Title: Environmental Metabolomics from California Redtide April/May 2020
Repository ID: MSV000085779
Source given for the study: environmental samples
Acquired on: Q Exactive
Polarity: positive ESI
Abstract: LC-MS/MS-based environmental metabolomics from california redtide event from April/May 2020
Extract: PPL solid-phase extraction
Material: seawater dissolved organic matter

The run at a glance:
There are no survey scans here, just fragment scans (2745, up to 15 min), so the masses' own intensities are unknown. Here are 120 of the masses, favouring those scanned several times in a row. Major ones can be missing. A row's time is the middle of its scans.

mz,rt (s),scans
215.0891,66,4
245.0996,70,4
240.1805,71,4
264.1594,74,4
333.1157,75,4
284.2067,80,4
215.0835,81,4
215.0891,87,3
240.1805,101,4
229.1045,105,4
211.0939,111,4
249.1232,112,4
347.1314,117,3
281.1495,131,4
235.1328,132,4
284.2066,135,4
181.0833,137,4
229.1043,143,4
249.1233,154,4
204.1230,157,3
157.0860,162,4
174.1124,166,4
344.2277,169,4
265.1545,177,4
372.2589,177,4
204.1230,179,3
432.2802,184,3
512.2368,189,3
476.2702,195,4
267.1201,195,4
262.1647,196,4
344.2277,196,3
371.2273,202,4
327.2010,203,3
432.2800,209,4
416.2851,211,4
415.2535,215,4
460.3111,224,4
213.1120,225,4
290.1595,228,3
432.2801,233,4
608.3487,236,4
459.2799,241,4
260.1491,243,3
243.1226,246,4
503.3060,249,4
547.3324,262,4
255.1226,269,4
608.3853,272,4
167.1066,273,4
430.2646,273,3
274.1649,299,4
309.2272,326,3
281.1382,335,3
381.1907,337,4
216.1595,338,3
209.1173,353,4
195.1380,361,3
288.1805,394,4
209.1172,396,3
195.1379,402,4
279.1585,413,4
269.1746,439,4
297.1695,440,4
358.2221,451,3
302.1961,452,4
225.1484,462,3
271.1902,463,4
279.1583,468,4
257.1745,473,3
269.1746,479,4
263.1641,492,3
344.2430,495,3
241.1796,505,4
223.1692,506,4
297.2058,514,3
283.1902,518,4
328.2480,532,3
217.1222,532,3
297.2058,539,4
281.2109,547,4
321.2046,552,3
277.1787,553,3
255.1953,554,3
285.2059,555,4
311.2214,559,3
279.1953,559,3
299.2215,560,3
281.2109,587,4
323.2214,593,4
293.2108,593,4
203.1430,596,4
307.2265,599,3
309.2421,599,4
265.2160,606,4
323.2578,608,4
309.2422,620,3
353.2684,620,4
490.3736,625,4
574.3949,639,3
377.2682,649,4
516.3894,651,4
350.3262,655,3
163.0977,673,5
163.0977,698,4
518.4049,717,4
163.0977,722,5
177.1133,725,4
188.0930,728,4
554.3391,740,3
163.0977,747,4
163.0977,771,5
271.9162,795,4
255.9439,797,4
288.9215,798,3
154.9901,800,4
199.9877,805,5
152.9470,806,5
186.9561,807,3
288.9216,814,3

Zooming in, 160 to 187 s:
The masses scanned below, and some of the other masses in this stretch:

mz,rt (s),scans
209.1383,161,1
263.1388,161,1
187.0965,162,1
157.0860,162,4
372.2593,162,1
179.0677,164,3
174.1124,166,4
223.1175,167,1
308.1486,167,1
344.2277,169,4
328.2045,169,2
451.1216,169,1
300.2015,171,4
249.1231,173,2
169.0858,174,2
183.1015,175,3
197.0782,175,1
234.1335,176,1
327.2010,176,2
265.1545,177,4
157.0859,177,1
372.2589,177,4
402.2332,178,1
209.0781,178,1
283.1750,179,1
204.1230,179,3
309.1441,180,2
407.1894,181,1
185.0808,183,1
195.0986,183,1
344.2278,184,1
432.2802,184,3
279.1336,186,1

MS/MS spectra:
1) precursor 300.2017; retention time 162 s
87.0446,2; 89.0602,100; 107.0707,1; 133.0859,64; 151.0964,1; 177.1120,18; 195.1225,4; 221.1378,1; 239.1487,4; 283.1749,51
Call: C12H26O7, seen as [M+NH4]+; assigned to Hexaethylene glycol, OCCOCCOCCOCCOCCOCCO. Estimated probability 0.95. Class: Organooxygen compounds.
Assigned peaks:
  89.0602 C4H9O2+ (*CCOCCO)
  239.1487 C10H23O6+ (*OCCOCCOCCOCCOCCO)
Chance of each structure for C12H26O7 [M+NH4]+:
  Hexaethylene glycol, OCCOCCOCCOCCOCCOCCO 0.95
  none of these 0.05

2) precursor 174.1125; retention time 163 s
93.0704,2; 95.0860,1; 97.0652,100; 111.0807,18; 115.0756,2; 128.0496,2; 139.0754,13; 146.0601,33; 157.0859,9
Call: C8H16NO3+; most likely C8H12O3 as [M+NH4]+. No structure assigned. Estimated probability 0.94.
Assigned peaks:
  97.0652 C6H9O+
  111.0807 C7H11O+
  139.0754 C8H11O2+
  157.0859 C8H13O3+

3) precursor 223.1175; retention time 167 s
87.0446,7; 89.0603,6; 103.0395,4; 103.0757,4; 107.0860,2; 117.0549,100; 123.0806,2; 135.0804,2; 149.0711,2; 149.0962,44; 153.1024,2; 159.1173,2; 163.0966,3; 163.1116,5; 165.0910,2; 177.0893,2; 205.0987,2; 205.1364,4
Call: C9H19O6+; most likely C9H18O6 as [M+H]+. No structure assigned. Estimated probability 0.95.
Assigned peaks:
  87.0446 C4H7O2+
  89.0603 C4H9O2+
  117.0549 C5H9O3+
Chance of each structure for C9H18O6 [M+H]+:
  2-[2-(2-hydroxyethoxy)ethoxy]ethyl 2-methoxyacetate, COCC(=O)OCCOCCOCCO 0.10
  none of these 0.90

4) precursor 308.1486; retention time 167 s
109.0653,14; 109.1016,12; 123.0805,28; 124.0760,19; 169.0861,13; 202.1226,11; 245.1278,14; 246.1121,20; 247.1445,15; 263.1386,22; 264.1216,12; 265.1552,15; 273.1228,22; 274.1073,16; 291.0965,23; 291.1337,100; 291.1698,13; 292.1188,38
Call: Low-mass fragments fit 124.0760 C7H10NO+, 109.1016 C8H13+, 109.0653 C7H9O+. No confident formula. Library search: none.

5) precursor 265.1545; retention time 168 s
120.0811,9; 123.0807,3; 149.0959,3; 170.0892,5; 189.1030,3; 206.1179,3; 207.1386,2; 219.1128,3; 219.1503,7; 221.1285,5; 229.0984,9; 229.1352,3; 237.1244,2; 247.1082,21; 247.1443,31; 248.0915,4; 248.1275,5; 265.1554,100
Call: C14H21N2O3+; most likely C14H20N2O3 as [M+H]+. No structure assigned. Estimated probability 0.91.
Assigned peaks:
  120.0811 C8H10N+
  189.1030 C11H13N2O+
  206.1179 C12H16NO2+
  207.1386 C13H19O2+
  219.1128 C12H15N2O2+
  219.1503 C13H19N2O+
  221.1285 C12H17N2O2+
  229.1352 C14H17N2O+
  237.1244 C12H17N2O3+
  247.1443 C14H19N2O2+
  265.1554 precursor

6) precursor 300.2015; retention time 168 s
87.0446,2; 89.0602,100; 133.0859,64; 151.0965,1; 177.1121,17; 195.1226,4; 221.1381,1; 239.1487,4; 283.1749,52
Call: C12H26O7, seen as [M+NH4]+; assigned to Hexaethylene glycol, OCCOCCOCCOCCOCCOCCO. Estimated probability 0.95.
Assigned peaks:
  89.0602 C4H9O2+ (*CCOCCO)
  195.1226 C8H19O5+ (*OCCOCCOCCOCCO)
Chance of each structure for C12H26O7 [M+NH4]+:
  Hexaethylene glycol, OCCOCCOCCOCCOCCOCCO 0.95
  none of these 0.05

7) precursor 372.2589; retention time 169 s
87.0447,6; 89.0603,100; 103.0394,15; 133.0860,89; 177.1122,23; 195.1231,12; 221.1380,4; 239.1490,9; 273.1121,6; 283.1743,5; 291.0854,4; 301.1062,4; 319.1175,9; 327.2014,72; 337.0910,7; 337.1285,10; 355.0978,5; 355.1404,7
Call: C16H38NO8+; most likely C16H34O8 as [M+NH4]+. No structure assigned. Estimated probability 0.95.
Assigned peaks:
  87.0447 C4H7O2+
  89.0603 C4H9O2+
  103.0394 C4H7O3+
  177.1122 C8H17O4+
  195.1231 C8H19O5+
  239.1490 C10H23O6+
  327.2014 C14H31O8+
Chance of each structure for C16H34O8 [M+NH4]+:
  CCOCCOCCOCCOCCOCCOCCOCCO 0.20
  none of these 0.80

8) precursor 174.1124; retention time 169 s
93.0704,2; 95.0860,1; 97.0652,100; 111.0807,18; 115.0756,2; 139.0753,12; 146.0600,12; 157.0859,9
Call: C8H16NO3+; most likely C8H12O3 as [M+NH4]+. No structure assigned. Estimated probability 0.92.
Assigned peaks:
  97.0652 C6H9O+
  111.0807 C7H11O+
  139.0753 C8H11O2+
  157.0859 C8H13O3+

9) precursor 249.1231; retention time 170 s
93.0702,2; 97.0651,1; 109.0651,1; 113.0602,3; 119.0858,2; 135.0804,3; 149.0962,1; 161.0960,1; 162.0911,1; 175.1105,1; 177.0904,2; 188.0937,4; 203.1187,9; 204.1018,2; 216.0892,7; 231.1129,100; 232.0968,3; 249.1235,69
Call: C13H17N2O3+; most likely C13H16N2O3 as [M+H]+. No structure assigned. Estimated probability 0.73.
Assigned peaks:
  203.1187 C12H15N2O+
  231.1129 C13H15N2O2+
  249.1235 precursor
Chance of each structure for C13H16N2O3 [M+H]+:
  CC1=C(N2CC2)C(=O)C(CCO)=C(N2CC2)C1=O 0.07
  Cc1c(CO)c2c(n1C)C(=O)C=C(N(C)C)C2=O 0.07
  none of these 0.86

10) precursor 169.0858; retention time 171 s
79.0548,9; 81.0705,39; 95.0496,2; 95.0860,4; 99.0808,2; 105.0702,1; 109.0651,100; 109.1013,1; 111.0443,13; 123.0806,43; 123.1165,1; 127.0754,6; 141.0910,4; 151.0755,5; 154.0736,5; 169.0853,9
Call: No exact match. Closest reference: Vanylglycol, COc1cc(C(O)CO)ccc1O ([M+H-H2O]+ 167.0703), shifted by +2.0157 (+H2). That gives C9H13O3+. The link is tentative.
Assigned peaks:
  79.0548 C6H7+
  81.0705 C6H9+
  95.0496 C6H7O+
  109.0651 C7H9O+
  111.0443 C6H7O2+
  127.0754 C7H11O2+
  151.0755 C9H11O2+
  169.0853 precursor

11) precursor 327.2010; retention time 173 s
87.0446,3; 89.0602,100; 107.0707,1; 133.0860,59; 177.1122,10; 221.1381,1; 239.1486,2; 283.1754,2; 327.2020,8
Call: Composition C14H31O8+; not identified further. Estimated probability 1.00. Class: Organooxygen compounds.
Assigned peaks:
  89.0602 C4H9O2+
  177.1122 C8H17O4+
  327.2020 precursor

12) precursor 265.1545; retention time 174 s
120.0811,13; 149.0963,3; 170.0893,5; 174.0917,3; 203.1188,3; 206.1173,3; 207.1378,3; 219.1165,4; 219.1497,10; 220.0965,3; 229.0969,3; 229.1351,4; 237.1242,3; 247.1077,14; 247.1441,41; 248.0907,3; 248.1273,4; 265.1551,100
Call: C14H21N2O3+; most likely C14H20N2O3 as [M+H]+. No structure assigned. Estimated probability 0.94.
Assigned peaks:
  120.0811 C8H10N+
  174.0917 C11H12NO+
  203.1188 C12H15N2O+
  206.1173 C12H16NO2+
  207.1378 C13H19O2+
  219.1497 C13H19N2O+
  220.0965 C12H14NO3+
  229.1351 C14H17N2O+
  237.1242 C12H17N2O3+
  247.1441 C14H19N2O2+
  265.1551 precursor

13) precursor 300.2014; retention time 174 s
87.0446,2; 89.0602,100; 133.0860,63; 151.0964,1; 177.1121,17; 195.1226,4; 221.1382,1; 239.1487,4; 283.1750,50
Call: C12H26O7, seen as [M+NH4]+; assigned to Hexaethylene glycol, OCCOCCOCCOCCOCCOCCO. Estimated probability 0.95. Class: Organooxygen compounds.
Assigned peaks:
  89.0602 C4H9O2+ (*CCOCCO)
  283.1750 C12H27O7+
Chance of each structure for C12H26O7 [M+NH4]+:
  Hexaethylene glycol, OCCOCCOCCOCCOCCOCCO 0.95
  none of these 0.05

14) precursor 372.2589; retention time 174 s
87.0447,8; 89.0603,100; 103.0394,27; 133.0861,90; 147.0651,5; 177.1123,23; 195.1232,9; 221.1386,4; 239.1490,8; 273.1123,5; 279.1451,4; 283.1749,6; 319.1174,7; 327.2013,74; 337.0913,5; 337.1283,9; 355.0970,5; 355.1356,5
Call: C16H38NO8+; most likely C16H34O8 as [M+NH4]+. No structure assigned. Estimated probability 0.94.
Assigned peaks:
  87.0447 C4H7O2+
  89.0603 C4H9O2+
  103.0394 C4H7O3+
  147.0651 C6H11O4+
  177.1123 C8H17O4+
  195.1232 C8H19O5+
  239.1490 C10H23O6+
  327.2013 C14H31O8+
Chance of each structure for C16H34O8 [M+NH4]+:
  CCOCCOCCOCCOCCOCCOCCOCCO 0.20
  none of these 0.80

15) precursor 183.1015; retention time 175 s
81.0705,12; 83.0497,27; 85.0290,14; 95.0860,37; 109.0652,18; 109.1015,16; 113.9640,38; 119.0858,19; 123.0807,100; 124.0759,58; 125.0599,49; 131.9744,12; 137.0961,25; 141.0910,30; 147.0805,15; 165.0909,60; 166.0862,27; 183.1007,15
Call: Composition C10H15O3+; not identified further. Estimated probability 1.00.
Assigned peaks:
  81.0705 C6H9+
  83.0497 C5H7O+
  85.0290 C4H5O2+
  95.0860 C7H11+
  109.0652 C7H9O+
  109.1015 C8H13+
  119.0858 C9H11+
  125.0599 C7H9O2+
  141.0910 C8H13O2+
  147.0805 C10H11O+
  165.0909 C10H13O2+
  183.1007 precursor

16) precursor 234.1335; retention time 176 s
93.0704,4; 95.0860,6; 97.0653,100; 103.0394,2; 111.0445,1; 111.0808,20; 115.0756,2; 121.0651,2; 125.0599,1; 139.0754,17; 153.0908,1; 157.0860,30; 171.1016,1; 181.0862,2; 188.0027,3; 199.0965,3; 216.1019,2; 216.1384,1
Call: C10H20NO5+; most likely C10H16O5 as [M+NH4]+. No structure assigned. Estimated probability 0.97.
Assigned peaks:
  95.0860 C7H11+
  97.0653 C6H9O+
  111.0808 C7H11O+
  139.0754 C8H11O2+
  157.0860 C8H13O3+

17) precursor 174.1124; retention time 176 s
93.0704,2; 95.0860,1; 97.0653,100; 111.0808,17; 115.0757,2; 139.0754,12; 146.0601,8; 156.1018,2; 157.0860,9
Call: C8H16NO3+; most likely C8H12O3 as [M+NH4]+. No structure assigned. Estimated probability 0.76.
Assigned peaks:
  97.0653 C6H9O+
  111.0808 C7H11O+
  139.0754 C8H11O2+
  157.0860 C8H13O3+

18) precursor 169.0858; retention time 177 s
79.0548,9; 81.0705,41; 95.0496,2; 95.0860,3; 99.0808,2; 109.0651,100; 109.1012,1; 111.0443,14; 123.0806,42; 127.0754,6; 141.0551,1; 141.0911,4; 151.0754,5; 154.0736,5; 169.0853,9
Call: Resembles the [M+H-H2O]+ spectrum of Vanylglycol (COc1cc(C(O)CO)ccc1O, m/z 167.0703); the precursor differs by +H2. Ion formula C9H13O3+. The scaffold is a hypothesis.
Assigned peaks:
  79.0548 C6H7+
  81.0705 C6H9+
  95.0496 C6H7O+
  109.0651 C7H9O+
  111.0443 C6H7O2+
  127.0754 C7H11O2+
  151.0754 C9H11O2+
  169.0853 precursor

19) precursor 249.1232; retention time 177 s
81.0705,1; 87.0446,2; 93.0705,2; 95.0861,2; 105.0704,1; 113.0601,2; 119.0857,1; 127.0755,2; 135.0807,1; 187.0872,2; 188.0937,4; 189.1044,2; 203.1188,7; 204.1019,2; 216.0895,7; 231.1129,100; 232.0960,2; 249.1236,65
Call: C13H17N2O3+; most likely C13H16N2O3 as [M+H]+. No structure assigned. Estimated probability 0.73.
Assigned peaks:
  203.1188 C12H15N2O+
  231.1129 C13H15N2O2+
  249.1236 precursor
Chance of each structure for C13H16N2O3 [M+H]+:
  CC1=C(N2CC2)C(=O)C(CCO)=C(N2CC2)C1=O 0.07
  Cc1c(CO)c2c(n1C)C(=O)C=C(N(C)C)C2=O 0.07
  none of these 0.86

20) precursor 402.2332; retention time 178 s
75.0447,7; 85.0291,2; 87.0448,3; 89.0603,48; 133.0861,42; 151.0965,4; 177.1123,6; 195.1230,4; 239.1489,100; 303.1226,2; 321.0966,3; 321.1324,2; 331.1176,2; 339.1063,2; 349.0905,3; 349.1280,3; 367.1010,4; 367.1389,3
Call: C16H36NO10+; most likely C16H32O10 as [M+NH4]+. No structure assigned. Estimated probability 0.97.
Assigned peaks:
  75.0447 C3H7O2+
  89.0603 C4H9O2+
  177.1123 C8H17O4+
  239.1489 C10H23O6+

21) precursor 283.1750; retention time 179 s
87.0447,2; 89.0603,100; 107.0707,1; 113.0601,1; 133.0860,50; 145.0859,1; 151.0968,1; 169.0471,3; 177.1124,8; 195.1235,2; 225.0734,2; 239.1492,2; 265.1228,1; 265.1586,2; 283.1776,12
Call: Hexaethylene glycol, C12H26O7, [M+H]+, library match (level 2). SMILES OCCOCCOCCOCCOCCOCCO.
Assigned peaks:
  87.0447 C4H7O2+
  89.0603 C4H9O2+ (*CCOCCO)
  151.0968 C6H15O4+ (*OCCOCCOCCO)
  177.1124 C8H17O4+ (*CCOCCOCCOCCO)
  195.1235 C8H19O5+ (*OCCOCCOCCOCCO)
  239.1492 C10H23O6+
  283.1776 precursor

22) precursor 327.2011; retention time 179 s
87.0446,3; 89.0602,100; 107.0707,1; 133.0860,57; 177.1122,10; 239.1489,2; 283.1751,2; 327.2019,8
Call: Composition C14H31O8+; not identified further. Estimated probability 1.00.
Assigned peaks:
  89.0602 C4H9O2+
  177.1122 C8H17O4+
  327.2019 precursor

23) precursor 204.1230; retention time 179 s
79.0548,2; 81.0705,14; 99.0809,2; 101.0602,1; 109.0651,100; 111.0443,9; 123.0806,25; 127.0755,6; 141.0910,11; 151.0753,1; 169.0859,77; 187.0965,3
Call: Composition C9H18NO4+; not identified further. Estimated probability 1.00.
Assigned peaks:
  81.0705 C6H9+
  109.0651 C7H9O+
  111.0443 C6H7O2+
  127.0755 C7H11O2+
  141.0910 C8H13O2+
  169.0859 C9H13O3+

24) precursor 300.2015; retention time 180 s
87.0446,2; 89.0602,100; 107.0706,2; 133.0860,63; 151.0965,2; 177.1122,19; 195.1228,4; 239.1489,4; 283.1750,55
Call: C12H26O7, seen as [M+NH4]+; assigned to Hexaethylene glycol, OCCOCCOCCOCCOCCOCCO. Estimated probability 0.95.
Assigned peaks:
  89.0602 C4H9O2+ (*CCOCCO)
  195.1228 C8H19O5+ (*OCCOCCOCCOCCO)
  283.1750 C12H27O7+
Chance of each structure for C12H26O7 [M+NH4]+:
  Hexaethylene glycol, OCCOCCOCCOCCOCCOCCO 0.95
  none of these 0.05

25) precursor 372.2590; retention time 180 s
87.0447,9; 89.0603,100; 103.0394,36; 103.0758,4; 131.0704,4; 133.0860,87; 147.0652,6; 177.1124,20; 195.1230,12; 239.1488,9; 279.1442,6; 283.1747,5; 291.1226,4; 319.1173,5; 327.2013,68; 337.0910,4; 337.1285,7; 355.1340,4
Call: C16H38NO8+; most likely C16H34O8 as [M+NH4]+. No structure assigned. Estimated probability 0.94.
Assigned peaks:
  87.0447 C4H7O2+
  89.0603 C4H9O2+
  103.0394 C4H7O3+
  131.0704 C6H11O3+
  147.0652 C6H11O4+
  177.1124 C8H17O4+
  195.1230 C8H19O5+
  239.1488 C10H23O6+
  327.2013 C14H31O8+
Chance of each structure for C16H34O8 [M+NH4]+:
  CCOCCOCCOCCOCCOCCOCCOCCO 0.20
  none of these 0.80

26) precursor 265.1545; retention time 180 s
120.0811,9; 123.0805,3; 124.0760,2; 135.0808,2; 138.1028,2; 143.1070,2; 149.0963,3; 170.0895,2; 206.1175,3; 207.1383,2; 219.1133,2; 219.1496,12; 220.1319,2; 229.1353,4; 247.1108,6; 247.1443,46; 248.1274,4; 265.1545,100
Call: Composition C14H21N2O3+; not identified further. Estimated probability 1.00.
Assigned peaks:
  120.0811 C8H10N+
  143.1070 C8H15O2+
  206.1175 C12H16NO2+
  219.1133 C12H15N2O2+
  219.1496 C13H19N2O+
  247.1443 C14H19N2O2+
  265.1545 precursor

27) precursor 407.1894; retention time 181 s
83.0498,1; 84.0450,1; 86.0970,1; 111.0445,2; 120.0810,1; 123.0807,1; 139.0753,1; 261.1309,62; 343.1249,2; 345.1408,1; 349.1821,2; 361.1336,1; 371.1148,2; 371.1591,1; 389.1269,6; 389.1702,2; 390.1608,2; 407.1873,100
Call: Appears at about the same time as scan 20, and the two masses fit one molecule, C16H32O10, as [M+NH4]+ there and [M+Na]+ here. Without that clue: No confident formula. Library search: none.

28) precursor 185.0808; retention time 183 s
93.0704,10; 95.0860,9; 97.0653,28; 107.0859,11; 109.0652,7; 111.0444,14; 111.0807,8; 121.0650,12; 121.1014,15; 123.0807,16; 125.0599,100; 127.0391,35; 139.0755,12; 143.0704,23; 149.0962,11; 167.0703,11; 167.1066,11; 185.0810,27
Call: C9H13O4+; most likely C9H12O4 as [M+H]+. No structure assigned. Estimated probability 0.91.
Assigned peaks:
  93.0704 C7H9+
  95.0860 C7H11+
  97.0653 C6H9O+
  107.0859 C8H11+
  109.0652 C7H9O+
  111.0444 C6H7O2+
  111.0807 C7H11O+
  121.0650 C8H9O+
  125.0599 C7H9O2+
  127.0391 C6H7O3+
  139.0755 C8H11O2+
  143.0704 C7H11O3+
  167.0703 C9H11O3+
  185.0810 precursor

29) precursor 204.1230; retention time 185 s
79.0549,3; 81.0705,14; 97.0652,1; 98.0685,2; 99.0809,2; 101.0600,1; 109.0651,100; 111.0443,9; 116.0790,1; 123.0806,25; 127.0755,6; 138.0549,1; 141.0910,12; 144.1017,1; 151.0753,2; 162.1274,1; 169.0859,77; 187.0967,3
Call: Composition C9H18NO4+; not identified further. Estimated probability 1.00. Class: Lactones.
Assigned peaks:
  81.0705 C6H9+
  109.0651 C7H9O+
  111.0443 C6H7O2+
  127.0755 C7H11O2+
  141.0910 C8H13O2+
  169.0859 C9H13O3+

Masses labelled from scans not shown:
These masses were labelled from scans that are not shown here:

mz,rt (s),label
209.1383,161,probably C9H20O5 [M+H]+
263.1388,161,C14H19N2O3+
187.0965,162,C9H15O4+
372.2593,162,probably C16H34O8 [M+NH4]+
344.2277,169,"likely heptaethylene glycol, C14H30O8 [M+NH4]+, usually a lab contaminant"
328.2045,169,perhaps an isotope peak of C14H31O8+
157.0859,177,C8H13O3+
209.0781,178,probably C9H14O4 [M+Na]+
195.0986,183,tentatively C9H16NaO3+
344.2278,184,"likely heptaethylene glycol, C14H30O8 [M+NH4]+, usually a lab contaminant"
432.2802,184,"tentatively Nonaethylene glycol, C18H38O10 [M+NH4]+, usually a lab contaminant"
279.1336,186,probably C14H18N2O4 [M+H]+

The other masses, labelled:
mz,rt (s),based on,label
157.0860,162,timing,probably [M+H]+ of the molecule that gives 174.1124 (C8H12O3)
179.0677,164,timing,probably [M+Na]+ of the molecule that gives 174.1124 (C8H12O3)
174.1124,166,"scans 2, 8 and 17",probably C8H12O3 [M+NH4]+
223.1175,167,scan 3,probably C9H18O6 [M+H]+
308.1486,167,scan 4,unknown
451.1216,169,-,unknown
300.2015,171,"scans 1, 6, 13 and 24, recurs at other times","Hexaethylene glycol, C12H26O7 [M+NH4]+, usually a lab contaminant (perhaps background, or a peak's tail)"
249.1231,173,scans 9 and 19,probably C13H16N2O3 [M+H]+
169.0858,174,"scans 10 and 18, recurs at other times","C9H13O3+ (perhaps background, or a peak's tail)"
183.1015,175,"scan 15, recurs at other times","C10H15O3+ (perhaps background, or a peak's tail)"
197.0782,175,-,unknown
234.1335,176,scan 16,probably C10H16O5 [M+NH4]+
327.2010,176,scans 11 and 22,"C14H31O8+, in a PEG-type series, so probably a contaminant"
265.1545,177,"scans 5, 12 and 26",probably C14H20N2O3 [M+H]+
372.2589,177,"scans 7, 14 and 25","probably C16H34O8 [M+NH4]+, in a PEG-type series, so probably a contaminant"
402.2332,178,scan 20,probably C16H32O10 [M+NH4]+
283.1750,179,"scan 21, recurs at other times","putatively Hexaethylene glycol, C12H26O7 [M+H]+, usually a lab contaminant (perhaps background, or a peak's tail)"
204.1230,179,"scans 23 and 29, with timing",probably [M+NH4]+ of the molecule that gives 209.0781 (C9H14O4)
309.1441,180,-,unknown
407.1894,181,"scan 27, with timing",probably [M+Na]+ of the molecule that gives 402.2332 (C16H32O10)
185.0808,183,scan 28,probably C9H12O4 [M+H]+

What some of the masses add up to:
- At 166 s, 3 masses probably come from one molecule, C8H12O3: 174.1124 [M+NH4]+, 157.0860 [M+H]+ and 179.0677 [M+Na]+.
- At 178 s, 2 masses probably come from one molecule, C16H32O10: 402.2332 [M+NH4]+ and 407.1894 [M+Na]+.
- At 178 s, 2 masses probably come from one molecule, C9H14O4: 209.0781 [M+Na]+ and 204.1230 [M+NH4]+.